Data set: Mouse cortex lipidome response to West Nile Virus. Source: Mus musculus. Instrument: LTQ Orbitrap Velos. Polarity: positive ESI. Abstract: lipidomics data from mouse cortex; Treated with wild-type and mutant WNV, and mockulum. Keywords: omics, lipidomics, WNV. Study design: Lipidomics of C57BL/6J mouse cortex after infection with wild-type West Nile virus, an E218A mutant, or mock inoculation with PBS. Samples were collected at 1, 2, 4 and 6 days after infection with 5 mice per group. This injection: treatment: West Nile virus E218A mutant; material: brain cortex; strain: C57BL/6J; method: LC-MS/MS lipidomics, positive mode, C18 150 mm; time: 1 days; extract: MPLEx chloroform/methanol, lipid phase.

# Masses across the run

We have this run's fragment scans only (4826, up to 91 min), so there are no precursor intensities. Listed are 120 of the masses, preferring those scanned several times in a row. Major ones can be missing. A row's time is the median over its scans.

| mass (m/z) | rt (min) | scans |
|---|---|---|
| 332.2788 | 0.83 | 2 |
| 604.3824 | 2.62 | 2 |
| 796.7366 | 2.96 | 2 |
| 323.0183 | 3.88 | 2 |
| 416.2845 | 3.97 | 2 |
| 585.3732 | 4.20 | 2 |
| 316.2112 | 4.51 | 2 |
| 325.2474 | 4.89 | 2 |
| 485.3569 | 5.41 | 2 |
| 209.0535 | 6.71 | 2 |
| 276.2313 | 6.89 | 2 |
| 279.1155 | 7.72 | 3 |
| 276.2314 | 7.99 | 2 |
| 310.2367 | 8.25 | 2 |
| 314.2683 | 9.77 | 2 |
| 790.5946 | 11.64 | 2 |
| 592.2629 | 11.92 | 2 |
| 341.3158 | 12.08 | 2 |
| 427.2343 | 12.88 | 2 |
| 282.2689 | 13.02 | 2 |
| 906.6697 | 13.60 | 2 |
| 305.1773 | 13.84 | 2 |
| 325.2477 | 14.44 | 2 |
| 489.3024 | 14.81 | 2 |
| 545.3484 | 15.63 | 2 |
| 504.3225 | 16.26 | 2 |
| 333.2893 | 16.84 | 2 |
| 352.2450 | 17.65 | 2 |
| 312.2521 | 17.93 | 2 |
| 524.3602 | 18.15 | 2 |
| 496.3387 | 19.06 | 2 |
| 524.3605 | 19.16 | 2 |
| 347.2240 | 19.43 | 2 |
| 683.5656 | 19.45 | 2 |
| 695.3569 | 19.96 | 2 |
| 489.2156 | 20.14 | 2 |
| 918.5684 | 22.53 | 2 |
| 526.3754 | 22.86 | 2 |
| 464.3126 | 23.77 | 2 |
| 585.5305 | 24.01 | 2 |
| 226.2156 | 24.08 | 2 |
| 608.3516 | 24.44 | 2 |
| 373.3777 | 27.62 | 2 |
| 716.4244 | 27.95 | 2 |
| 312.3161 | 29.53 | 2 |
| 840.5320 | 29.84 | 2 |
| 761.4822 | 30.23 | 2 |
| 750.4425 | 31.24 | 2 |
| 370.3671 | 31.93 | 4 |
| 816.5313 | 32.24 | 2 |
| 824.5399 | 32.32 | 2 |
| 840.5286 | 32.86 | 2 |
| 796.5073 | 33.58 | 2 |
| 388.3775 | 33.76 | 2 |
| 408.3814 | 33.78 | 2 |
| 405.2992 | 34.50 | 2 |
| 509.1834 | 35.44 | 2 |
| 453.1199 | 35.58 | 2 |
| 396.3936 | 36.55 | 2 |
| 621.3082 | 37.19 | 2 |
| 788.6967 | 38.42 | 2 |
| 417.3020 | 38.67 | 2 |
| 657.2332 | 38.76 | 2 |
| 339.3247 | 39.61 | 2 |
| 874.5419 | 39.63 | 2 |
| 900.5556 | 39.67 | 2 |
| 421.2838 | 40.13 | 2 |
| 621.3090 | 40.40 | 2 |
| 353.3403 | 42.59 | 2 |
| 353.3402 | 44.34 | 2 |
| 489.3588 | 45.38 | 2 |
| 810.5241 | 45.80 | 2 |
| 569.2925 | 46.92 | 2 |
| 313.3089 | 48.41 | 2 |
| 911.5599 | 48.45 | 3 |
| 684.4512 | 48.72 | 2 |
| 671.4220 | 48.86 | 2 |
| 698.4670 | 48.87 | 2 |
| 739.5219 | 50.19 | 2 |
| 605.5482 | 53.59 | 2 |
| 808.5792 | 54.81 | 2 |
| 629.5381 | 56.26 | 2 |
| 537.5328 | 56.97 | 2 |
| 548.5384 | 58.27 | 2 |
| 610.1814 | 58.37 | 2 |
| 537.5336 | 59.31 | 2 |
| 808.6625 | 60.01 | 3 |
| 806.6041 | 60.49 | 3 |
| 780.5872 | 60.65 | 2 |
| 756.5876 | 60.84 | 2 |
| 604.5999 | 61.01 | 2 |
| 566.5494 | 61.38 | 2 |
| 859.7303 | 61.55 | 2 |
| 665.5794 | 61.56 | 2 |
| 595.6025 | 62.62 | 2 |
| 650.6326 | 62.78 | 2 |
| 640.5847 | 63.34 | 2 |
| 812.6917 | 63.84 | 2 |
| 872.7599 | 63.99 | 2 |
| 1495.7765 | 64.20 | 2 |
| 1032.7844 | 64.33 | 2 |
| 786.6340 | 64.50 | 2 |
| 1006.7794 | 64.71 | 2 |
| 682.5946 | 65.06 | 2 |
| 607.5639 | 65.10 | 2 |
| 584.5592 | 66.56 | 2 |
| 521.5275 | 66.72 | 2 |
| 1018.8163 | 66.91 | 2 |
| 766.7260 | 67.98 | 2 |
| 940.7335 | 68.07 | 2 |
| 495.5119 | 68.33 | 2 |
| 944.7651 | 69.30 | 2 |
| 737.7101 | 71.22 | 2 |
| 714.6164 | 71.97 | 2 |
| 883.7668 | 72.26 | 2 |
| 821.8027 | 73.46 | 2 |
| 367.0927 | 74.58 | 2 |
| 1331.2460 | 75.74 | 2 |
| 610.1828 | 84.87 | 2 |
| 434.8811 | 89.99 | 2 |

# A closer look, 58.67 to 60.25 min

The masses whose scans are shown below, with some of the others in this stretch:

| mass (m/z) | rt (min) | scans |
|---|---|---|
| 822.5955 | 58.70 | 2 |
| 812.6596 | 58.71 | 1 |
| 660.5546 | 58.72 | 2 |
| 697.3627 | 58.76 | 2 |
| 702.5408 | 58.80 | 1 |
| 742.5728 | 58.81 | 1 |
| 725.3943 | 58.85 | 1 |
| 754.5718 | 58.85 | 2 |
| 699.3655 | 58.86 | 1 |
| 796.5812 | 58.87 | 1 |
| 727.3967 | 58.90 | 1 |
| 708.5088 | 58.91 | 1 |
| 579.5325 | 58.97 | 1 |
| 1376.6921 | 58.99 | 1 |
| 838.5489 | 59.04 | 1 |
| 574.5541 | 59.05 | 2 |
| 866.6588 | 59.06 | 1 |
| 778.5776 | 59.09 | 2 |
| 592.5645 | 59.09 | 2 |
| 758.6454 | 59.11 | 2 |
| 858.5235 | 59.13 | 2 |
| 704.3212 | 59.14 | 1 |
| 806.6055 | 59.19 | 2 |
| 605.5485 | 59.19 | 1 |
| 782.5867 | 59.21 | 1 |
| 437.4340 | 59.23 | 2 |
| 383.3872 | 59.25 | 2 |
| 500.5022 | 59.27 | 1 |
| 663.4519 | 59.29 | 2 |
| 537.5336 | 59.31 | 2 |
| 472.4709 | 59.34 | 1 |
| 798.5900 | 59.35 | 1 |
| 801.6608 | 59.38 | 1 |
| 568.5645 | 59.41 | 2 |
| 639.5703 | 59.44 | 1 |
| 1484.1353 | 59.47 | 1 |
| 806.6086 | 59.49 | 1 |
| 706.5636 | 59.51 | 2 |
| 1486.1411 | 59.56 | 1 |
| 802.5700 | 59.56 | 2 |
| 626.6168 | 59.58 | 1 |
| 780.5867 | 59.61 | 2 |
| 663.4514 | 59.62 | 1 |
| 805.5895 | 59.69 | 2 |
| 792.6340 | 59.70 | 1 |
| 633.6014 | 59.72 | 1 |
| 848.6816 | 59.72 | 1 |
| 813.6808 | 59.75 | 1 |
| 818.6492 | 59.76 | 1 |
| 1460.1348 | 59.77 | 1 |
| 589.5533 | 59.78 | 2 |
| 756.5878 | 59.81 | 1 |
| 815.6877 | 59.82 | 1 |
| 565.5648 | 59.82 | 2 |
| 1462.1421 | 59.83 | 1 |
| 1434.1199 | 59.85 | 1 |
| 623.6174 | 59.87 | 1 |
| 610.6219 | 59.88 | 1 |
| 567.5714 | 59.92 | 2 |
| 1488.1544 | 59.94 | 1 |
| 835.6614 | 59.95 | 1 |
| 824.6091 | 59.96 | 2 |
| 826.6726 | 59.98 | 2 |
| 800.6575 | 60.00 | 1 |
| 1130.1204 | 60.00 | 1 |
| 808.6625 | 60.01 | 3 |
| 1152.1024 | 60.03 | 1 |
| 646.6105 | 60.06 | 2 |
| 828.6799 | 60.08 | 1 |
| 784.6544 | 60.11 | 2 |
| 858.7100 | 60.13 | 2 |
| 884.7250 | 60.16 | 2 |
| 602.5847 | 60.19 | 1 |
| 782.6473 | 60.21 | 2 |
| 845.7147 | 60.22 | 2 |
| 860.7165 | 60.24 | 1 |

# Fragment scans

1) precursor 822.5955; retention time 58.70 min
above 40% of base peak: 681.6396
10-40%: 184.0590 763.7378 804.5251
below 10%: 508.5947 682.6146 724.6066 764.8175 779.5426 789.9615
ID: Ion formula probably C47H85NO8P+. A better scan would help confirm this.

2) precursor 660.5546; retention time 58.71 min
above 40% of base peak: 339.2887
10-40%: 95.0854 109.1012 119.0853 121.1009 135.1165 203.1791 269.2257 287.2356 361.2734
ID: Ion formula probably C41H74NO5+.
Assigned peaks:
361.2734 = C23H37O3+
339.2887 = C21H39O3+
287.2356 = C20H31O+
269.2257 = C20H29+
203.1791 = C15H23+
135.1165 = C10H15+
121.1009 = C9H13+
119.0853 = C9H11+
109.1012 = C8H13+
95.0854 = C7H11+

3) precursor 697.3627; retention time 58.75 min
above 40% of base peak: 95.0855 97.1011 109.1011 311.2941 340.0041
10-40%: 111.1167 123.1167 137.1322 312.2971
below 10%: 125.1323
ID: Small ions: 137.1322 C10H17+, 125.1323 C9H17+, 123.1167 C9H15+, 111.1167 C8H15+, 109.1011 C8H13+, 97.1011 C7H13+, 95.0855 C7H11+. No confident formula. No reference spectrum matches.

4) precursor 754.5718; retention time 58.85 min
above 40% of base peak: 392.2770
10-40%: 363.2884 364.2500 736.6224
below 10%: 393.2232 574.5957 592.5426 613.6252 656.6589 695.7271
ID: Ion formula probably C43H81NO7P+.

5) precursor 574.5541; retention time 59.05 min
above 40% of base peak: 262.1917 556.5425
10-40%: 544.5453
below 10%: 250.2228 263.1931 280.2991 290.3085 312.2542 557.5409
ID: Composition C38H72NO2+; not identified further. A better scan would help confirm this. Estimated probability 0.95.
Assigned peaks:
556.5425 = C38H70NO+ loss of H2O
544.5453 = C37H70NO+ loss of CH2O
280.2991 = C19H38N+
262.1917 = C17H26O2+•

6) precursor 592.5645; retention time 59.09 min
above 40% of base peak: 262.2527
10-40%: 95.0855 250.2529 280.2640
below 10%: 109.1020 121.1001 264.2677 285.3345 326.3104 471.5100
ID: Ion formula probably C38H74NO3+. A better scan would help confirm this. Estimated probability 0.79.
Chance of each structure for C38H73NO3 [M+H]+:
23% 3-(octadecylcarbamoyl)nonadec-5-enoic acid, CCCCCCCCCCCCCC=CCC(CC(=O)O)C(=O)NCCCCCCCCCCCCCCCCCC
77% other
Assigned peaks:
280.2640 = C18H34NO+
264.2677 = C18H34N+
262.2527 = C18H32N+
250.2529 = C17H32N+
121.1001 = C9H13+
109.1020 = C8H13+
95.0855 = C7H11+

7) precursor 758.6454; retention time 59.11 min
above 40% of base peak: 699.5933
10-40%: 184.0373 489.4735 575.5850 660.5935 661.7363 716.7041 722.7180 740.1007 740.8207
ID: Composition C44H88NO8+; not identified further. A better scan would help confirm this.

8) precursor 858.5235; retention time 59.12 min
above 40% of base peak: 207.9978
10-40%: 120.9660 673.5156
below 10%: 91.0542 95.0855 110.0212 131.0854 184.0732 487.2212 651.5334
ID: Ion C46H78NNaO10P+, likely [M+Na]+ of C46H78NO10P; structure open. Estimated probability 0.97. Likely class: Glycerophospholipids.
Assigned peaks:
207.9978 = C3H8NNaO6P+
110.0212 = C3H5NNaO2+
95.0855 = C7H11+

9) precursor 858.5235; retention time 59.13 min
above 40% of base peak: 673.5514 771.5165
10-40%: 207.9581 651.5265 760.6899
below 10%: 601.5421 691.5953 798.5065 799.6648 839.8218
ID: Ion C46H78NNaO10P+, likely [M+Na]+ of C46H78NO10P; structure open. Estimated probability 0.91. Likely class: Glycerophospholipids. A better scan would help confirm this.
Assigned peaks:
673.5514 = C44H74NaO3+ loss of C2H4NO7P

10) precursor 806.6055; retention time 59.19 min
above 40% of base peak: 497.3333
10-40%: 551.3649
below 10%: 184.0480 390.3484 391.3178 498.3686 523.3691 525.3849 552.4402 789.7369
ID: Ion formula probably C47H85NO7P+. A better scan would help confirm this.

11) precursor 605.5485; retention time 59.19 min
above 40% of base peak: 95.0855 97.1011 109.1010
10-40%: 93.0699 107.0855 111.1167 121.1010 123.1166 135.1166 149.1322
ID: Ion C39H73O4+, likely [M+H-H2O]+ of C39H74O5; structure open. Estimated probability 0.93. Likely class: Glycerolipids.
Assigned peaks:
149.1322 = C11H17+
135.1166 = C10H15+
123.1166 = C9H15+
121.1010 = C9H13+
111.1167 = C8H15+
109.1010 = C8H13+
107.0855 = C8H11+
97.1011 = C7H13+
95.0855 = C7H11+
93.0699 = C7H9+

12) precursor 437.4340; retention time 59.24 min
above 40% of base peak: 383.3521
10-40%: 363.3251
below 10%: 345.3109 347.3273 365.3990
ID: Ion formula probably C29H57O2+. Another ion of the same compound would help confirm this. Some main peaks are unassigned, so the spectrum may be mixed.

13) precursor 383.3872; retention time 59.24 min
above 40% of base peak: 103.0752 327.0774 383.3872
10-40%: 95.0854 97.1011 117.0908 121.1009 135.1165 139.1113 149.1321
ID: Ion C25H51O2+, likely [M+H]+ of C25H50O2; structure open. Estimated probability 0.87.
Chance of each structure for C25H50O2 [M+H]+:
38% Methyl tetracosanoate, CCCCCCCCCCCCCCCCCCCCCCCC(=O)OC
62% other
Assigned peaks:
383.3872 = precursor
149.1321 = C11H17+
139.1113 = C9H15O+
135.1165 = C10H15+
121.1009 = C9H13+
117.0908 = C6H13O2+
103.0752 = C5H11O2+
97.1011 = C7H13+
95.0854 = C7H11+

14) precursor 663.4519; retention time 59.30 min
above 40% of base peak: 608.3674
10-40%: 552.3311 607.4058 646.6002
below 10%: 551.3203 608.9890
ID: Composition C42H64O4P+; not identified further. A better scan would help confirm this. Some main peaks are unassigned, so the spectrum may be mixed.

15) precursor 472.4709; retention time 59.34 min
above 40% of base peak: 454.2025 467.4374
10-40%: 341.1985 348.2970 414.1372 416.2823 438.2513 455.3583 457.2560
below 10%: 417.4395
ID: Ion formula probably C29H62NO3+. A better scan would help confirm this.

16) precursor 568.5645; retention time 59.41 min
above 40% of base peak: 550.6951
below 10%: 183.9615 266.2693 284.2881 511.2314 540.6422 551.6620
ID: Composition C36H74NO3+; not identified further. A better scan would help confirm this. Some main peaks are unassigned, so the spectrum may be mixed.

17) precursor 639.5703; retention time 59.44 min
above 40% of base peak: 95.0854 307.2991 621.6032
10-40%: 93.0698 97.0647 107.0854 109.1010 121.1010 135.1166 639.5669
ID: Ion formula probably C43H75O3+.
Assigned peaks:
639.5669 = precursor
307.2991 = C21H39O+
135.1166 = C10H15+
121.1010 = C9H13+
109.1010 = C8H13+
107.0854 = C8H11+
97.0647 = C6H9O+
95.0854 = C7H11+
93.0698 = C7H9+

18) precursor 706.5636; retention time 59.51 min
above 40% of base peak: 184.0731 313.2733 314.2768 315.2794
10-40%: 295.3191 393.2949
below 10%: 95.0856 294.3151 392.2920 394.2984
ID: Likely the lipid PE O-34:1 (C39H78NO7P, [M+H]+). What was isolated is the M+2 isotope of that ion. Estimated probability 0.74.

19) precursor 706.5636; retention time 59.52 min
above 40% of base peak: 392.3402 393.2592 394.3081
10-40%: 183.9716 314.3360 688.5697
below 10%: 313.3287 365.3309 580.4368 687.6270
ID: Ion formula probably C39H79NO7P+. What was isolated is the M+2 isotope of that ion.

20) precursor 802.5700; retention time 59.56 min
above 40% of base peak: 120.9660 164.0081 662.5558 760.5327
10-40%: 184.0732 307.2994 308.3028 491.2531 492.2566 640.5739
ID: Ion formula probably C45H82NNaO7P+. A better scan would help confirm this.

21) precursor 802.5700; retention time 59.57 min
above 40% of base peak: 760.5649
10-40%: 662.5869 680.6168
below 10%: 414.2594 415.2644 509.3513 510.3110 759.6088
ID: Ion C45H82NNaO7P+, likely [M+Na]+ of C45H82NO7P; structure open. Estimated probability 0.82. Likely class: Glycerophospholipids. A better scan would help confirm this.
Assigned peaks:
760.5649 = C45H79NO6P+
662.5869 = C43H77NNaO2+ loss of C2H5O5P

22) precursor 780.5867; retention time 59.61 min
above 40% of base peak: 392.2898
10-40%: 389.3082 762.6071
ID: Comes out with scan 21, and together they fit one molecule, C45H82NO7P, as [M+Na]+ there and [M+H]+ here. The ion is then C45H83NO7P+.
Assigned peaks:
392.2898 = C24H40O4+•
389.3082 = C28H39N+•

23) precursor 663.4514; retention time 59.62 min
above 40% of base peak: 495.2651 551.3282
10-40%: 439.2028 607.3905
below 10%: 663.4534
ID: Likely Tris(2,4-di-tert-butylphenyl)phosphate, CC(C)(C)c1ccc(OP(=O)(Oc2ccc(C(C)(C)C)cc2C(C)(C)C)Oc2ccc(C(C)(C)C)cc2C(C)(C)C)c(C(C)(C)C)c1 (C42H63O4P, [M+H]+). Estimated probability 0.80. Likely class: Organic phosphoric acids and derivatives.
Chance of each structure for C42H63O4P [M+H]+:
80% Tris(2,4-di-tert-butylphenyl)phosphate, CC(C)(C)c1ccc(OP(=O)(Oc2ccc(C(C)(C)C)cc2C(C)(C)C)Oc2ccc(C(C)(C)C)cc2C(C)(C)C)c(C(C)(C)C)c1
4% tris(3,5-ditert-butylphenyl) phosphate, CC(C)(C)c1cc(OP(=O)(Oc2cc(C(C)(C)C)cc(C(C)(C)C)c2)Oc2cc(C(C)(C)C)cc(C(C)(C)C)c2)cc(C(C)(C)C)c1
16% other
Assigned peaks:
663.4534 = precursor
607.3905 = C38H56O4P+ loss of C4H8
551.3282 = C34H48O4P+ loss of C8H16
495.2651 = C30H40O4P+ loss of C12H24
439.2028 = C26H32O4P+

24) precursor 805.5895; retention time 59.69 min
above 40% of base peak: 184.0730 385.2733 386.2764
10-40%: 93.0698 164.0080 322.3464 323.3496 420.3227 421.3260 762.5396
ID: Ion formula probably C47H83NO7P+. What was isolated is the M+1 isotope of that ion. Estimated probability 0.57.

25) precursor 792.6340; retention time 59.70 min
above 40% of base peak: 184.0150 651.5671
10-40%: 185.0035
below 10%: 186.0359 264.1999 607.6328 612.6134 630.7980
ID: Ion formula probably C44H89NO8P+. What was isolated is the M+2 isotope of that ion. Estimated probability 0.56.

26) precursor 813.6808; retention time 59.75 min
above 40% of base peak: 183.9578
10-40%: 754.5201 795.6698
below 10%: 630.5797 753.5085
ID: Ion formula probably C47H94N2O6P+. A better scan would help confirm this. Some main peaks are unassigned, so the spectrum may be mixed.

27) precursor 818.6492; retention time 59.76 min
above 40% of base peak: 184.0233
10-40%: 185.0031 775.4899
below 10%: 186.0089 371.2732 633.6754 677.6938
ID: A weak lead: HexCer 41:2;O2, C47H89NO8, [M+Na]+. Another ion of the same compound would help confirm this. Estimated probability 0.63.
Assigned peaks:
184.0233 = C7H6NO5+

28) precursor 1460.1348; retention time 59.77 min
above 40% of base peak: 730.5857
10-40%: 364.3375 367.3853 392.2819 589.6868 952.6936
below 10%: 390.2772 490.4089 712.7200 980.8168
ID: Ion formula probably C82H161N2O14P2+. Another ion of the same compound would help confirm this. Some main peaks are unassigned, so the spectrum may be mixed.

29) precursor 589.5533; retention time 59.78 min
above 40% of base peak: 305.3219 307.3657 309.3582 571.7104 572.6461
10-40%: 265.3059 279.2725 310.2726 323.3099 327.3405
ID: Ion formula probably C39H73O3+. A better scan would help confirm this.

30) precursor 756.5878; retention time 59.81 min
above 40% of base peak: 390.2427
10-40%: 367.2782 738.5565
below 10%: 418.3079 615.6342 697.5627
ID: Ion formula probably C43H83NO7P+. A better scan would help confirm this.

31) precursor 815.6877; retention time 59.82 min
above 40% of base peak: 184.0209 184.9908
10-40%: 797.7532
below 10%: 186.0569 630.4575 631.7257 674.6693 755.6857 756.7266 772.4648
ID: Ion formula probably C47H94N2O6P+. What was isolated is the M+2 isotope of that ion.

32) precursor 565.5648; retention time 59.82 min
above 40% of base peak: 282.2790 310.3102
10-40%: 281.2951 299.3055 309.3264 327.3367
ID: [M+H]+ of C36H72N2O2; probably N-[2-(hexadecanoylamino)ethyl]octadecanamide, CCCCCCCCCCCCCCCCCC(=O)NCCNC(=O)CCCCCCCCCCCCCCC or a near isomer. Estimated probability 0.73. Likely class: Fatty Acyls.
Assigned peaks:
327.3367 = C20H43N2O+
310.3102 = C20H40NO+
309.3264 = C20H41N2+
299.3055 = C18H39N2O+
282.2790 = C18H36NO+
281.2951 = C18H37N2+

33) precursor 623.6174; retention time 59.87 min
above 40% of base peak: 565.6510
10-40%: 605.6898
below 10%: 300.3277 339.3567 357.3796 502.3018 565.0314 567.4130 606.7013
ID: Likely inorganic or metal-containing ion. A better scan would help confirm this. Estimated probability 0.78.

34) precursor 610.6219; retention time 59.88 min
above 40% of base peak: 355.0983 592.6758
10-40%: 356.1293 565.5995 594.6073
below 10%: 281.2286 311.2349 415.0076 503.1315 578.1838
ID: Likely siloxane background ion. A better scan would help confirm this. Estimated probability 0.93.

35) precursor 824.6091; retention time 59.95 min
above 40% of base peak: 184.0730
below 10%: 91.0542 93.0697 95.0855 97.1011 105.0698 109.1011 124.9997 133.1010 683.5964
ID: Composition C47H87NO8P+; not identified further. Estimated probability 0.99. Likely class: Glycerophospholipids.
Assigned peaks:
683.5964 = C45H79O4+ loss of C2H8NO4P
184.0730 = C5H15NO4P+
124.9997 = C2H6O4P+
109.1011 = C8H13+
95.0855 = C7H11+

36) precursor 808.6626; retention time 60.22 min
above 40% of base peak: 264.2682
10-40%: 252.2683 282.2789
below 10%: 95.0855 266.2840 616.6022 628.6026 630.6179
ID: Level 3: HexCer 18:1;O2/24:2 | C48H89NO8 | [M+H]+.
Assigned peaks:
630.6179 = C42H80NO2+ loss of C6H10O6
628.6026 = C42H78NO2+ loss of C6H12O6
282.2789 = C18H36NO+
264.2682 = C18H34N+
252.2683 = C17H34N+

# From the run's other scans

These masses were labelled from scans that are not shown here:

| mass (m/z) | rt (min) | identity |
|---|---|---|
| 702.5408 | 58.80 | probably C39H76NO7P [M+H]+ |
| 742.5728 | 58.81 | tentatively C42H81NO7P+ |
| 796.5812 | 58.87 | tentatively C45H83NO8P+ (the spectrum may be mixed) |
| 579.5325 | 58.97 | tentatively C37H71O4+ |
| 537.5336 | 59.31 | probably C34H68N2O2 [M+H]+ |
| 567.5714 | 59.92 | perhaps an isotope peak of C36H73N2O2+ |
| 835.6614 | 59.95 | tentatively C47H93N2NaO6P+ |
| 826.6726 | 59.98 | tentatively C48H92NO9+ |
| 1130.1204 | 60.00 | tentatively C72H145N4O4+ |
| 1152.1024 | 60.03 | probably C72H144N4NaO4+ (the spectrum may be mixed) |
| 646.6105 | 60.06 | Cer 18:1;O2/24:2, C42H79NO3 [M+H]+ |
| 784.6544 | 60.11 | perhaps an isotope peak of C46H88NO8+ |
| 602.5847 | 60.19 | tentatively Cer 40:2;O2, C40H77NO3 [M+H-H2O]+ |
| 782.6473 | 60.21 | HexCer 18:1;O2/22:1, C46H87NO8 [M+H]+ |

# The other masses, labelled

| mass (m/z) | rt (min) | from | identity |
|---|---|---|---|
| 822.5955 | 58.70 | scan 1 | tentatively C47H85NO8P+ |
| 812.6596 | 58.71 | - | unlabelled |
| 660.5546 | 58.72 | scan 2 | tentatively C41H74NO5+ |
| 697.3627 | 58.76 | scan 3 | unlabelled |
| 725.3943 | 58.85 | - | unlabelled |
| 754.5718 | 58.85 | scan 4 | tentatively C43H81NO7P+ |
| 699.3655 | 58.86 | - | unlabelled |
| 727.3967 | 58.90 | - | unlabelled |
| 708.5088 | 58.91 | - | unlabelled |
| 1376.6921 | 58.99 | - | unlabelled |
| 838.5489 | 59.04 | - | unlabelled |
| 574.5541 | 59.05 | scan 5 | probably C38H72NO2+ |
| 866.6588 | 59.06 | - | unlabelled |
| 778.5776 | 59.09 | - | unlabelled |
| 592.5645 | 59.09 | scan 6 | tentatively C38H74NO3+ |
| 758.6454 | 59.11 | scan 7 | probably C44H88NO8+ |
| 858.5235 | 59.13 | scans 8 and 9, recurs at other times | probably C46H78NO10P [M+Na]+ (perhaps background, or a peak's tail) |
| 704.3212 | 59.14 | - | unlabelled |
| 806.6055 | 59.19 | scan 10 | tentatively C47H85NO7P+ |
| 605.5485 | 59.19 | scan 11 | probably C39H74O5 [M+H-H2O]+ |
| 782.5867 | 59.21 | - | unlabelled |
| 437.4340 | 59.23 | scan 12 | tentatively C29H57O2+ (the spectrum may be mixed) |
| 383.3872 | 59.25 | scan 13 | probably C25H50O2 [M+H]+ |
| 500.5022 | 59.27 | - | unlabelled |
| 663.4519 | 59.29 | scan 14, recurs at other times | probably C42H64O4P+ (the spectrum may be mixed) (perhaps background, or a peak's tail) |
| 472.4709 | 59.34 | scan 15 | tentatively C29H62NO3+ |
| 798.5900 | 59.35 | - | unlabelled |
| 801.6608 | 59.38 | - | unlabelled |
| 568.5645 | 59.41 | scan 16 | probably C36H74NO3+ (the spectrum may be mixed) |
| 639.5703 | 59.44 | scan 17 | tentatively C43H75O3+ |
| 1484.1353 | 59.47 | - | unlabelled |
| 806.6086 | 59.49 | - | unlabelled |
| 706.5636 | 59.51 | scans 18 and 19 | perhaps an isotope peak of C39H79NO7P+ |
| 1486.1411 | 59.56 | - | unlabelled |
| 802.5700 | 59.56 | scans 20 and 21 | probably C45H82NO7P [M+Na]+ |
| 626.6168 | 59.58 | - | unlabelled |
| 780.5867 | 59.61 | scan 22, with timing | probably [M+H]+ of the molecule that gives 802.5700 (C45H82NO7P) |
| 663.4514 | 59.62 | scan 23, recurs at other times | likely Tris(2,4-di-tert-butylphenyl)phosphate, C42H63O4P [M+H]+, usually a lab contaminant (perhaps background, or a peak's tail) |
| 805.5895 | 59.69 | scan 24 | perhaps an isotope peak of C47H83NO7P+ |
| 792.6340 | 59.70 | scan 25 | perhaps an isotope peak of C44H89NO8P+ |
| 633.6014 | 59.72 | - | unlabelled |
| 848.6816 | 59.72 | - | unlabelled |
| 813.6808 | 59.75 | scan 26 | tentatively C47H94N2O6P+ (the spectrum may be mixed) |
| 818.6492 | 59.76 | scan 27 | tentatively HexCer 41:2;O2, C47H89NO8 [M+Na]+ |
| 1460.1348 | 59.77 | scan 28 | tentatively C82H161N2O14P2+ (the spectrum may be mixed) |
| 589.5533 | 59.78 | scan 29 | tentatively C39H73O3+ |
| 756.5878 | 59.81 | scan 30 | tentatively C43H83NO7P+ |
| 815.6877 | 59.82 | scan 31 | perhaps an isotope peak of C47H94N2O6P+ |
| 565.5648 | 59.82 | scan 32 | likely N-[2-(hexadecanoylamino)ethyl]octadecanamide or an isomer, C36H72N2O2 [M+H]+, usually a lab contaminant |
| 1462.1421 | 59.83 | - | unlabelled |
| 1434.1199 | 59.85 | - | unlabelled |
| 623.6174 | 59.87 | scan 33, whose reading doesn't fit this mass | unlabelled |
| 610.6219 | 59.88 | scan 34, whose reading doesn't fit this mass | unlabelled |
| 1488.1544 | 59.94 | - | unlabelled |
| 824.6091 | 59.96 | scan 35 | C47H87NO8P+ |
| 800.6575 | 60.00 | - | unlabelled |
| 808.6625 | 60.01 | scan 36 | HexCer 18:1;O2/24:2, C48H89NO8 [M+H]+ |
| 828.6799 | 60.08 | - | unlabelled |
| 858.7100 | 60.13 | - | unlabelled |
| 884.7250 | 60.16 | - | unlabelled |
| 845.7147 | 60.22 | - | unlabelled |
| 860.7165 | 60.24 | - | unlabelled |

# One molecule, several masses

- At 59.56 min, 2 masses probably come from one molecule, C45H82NO7P: 802.5700 [M+Na]+ and 780.5867 [M+H]+.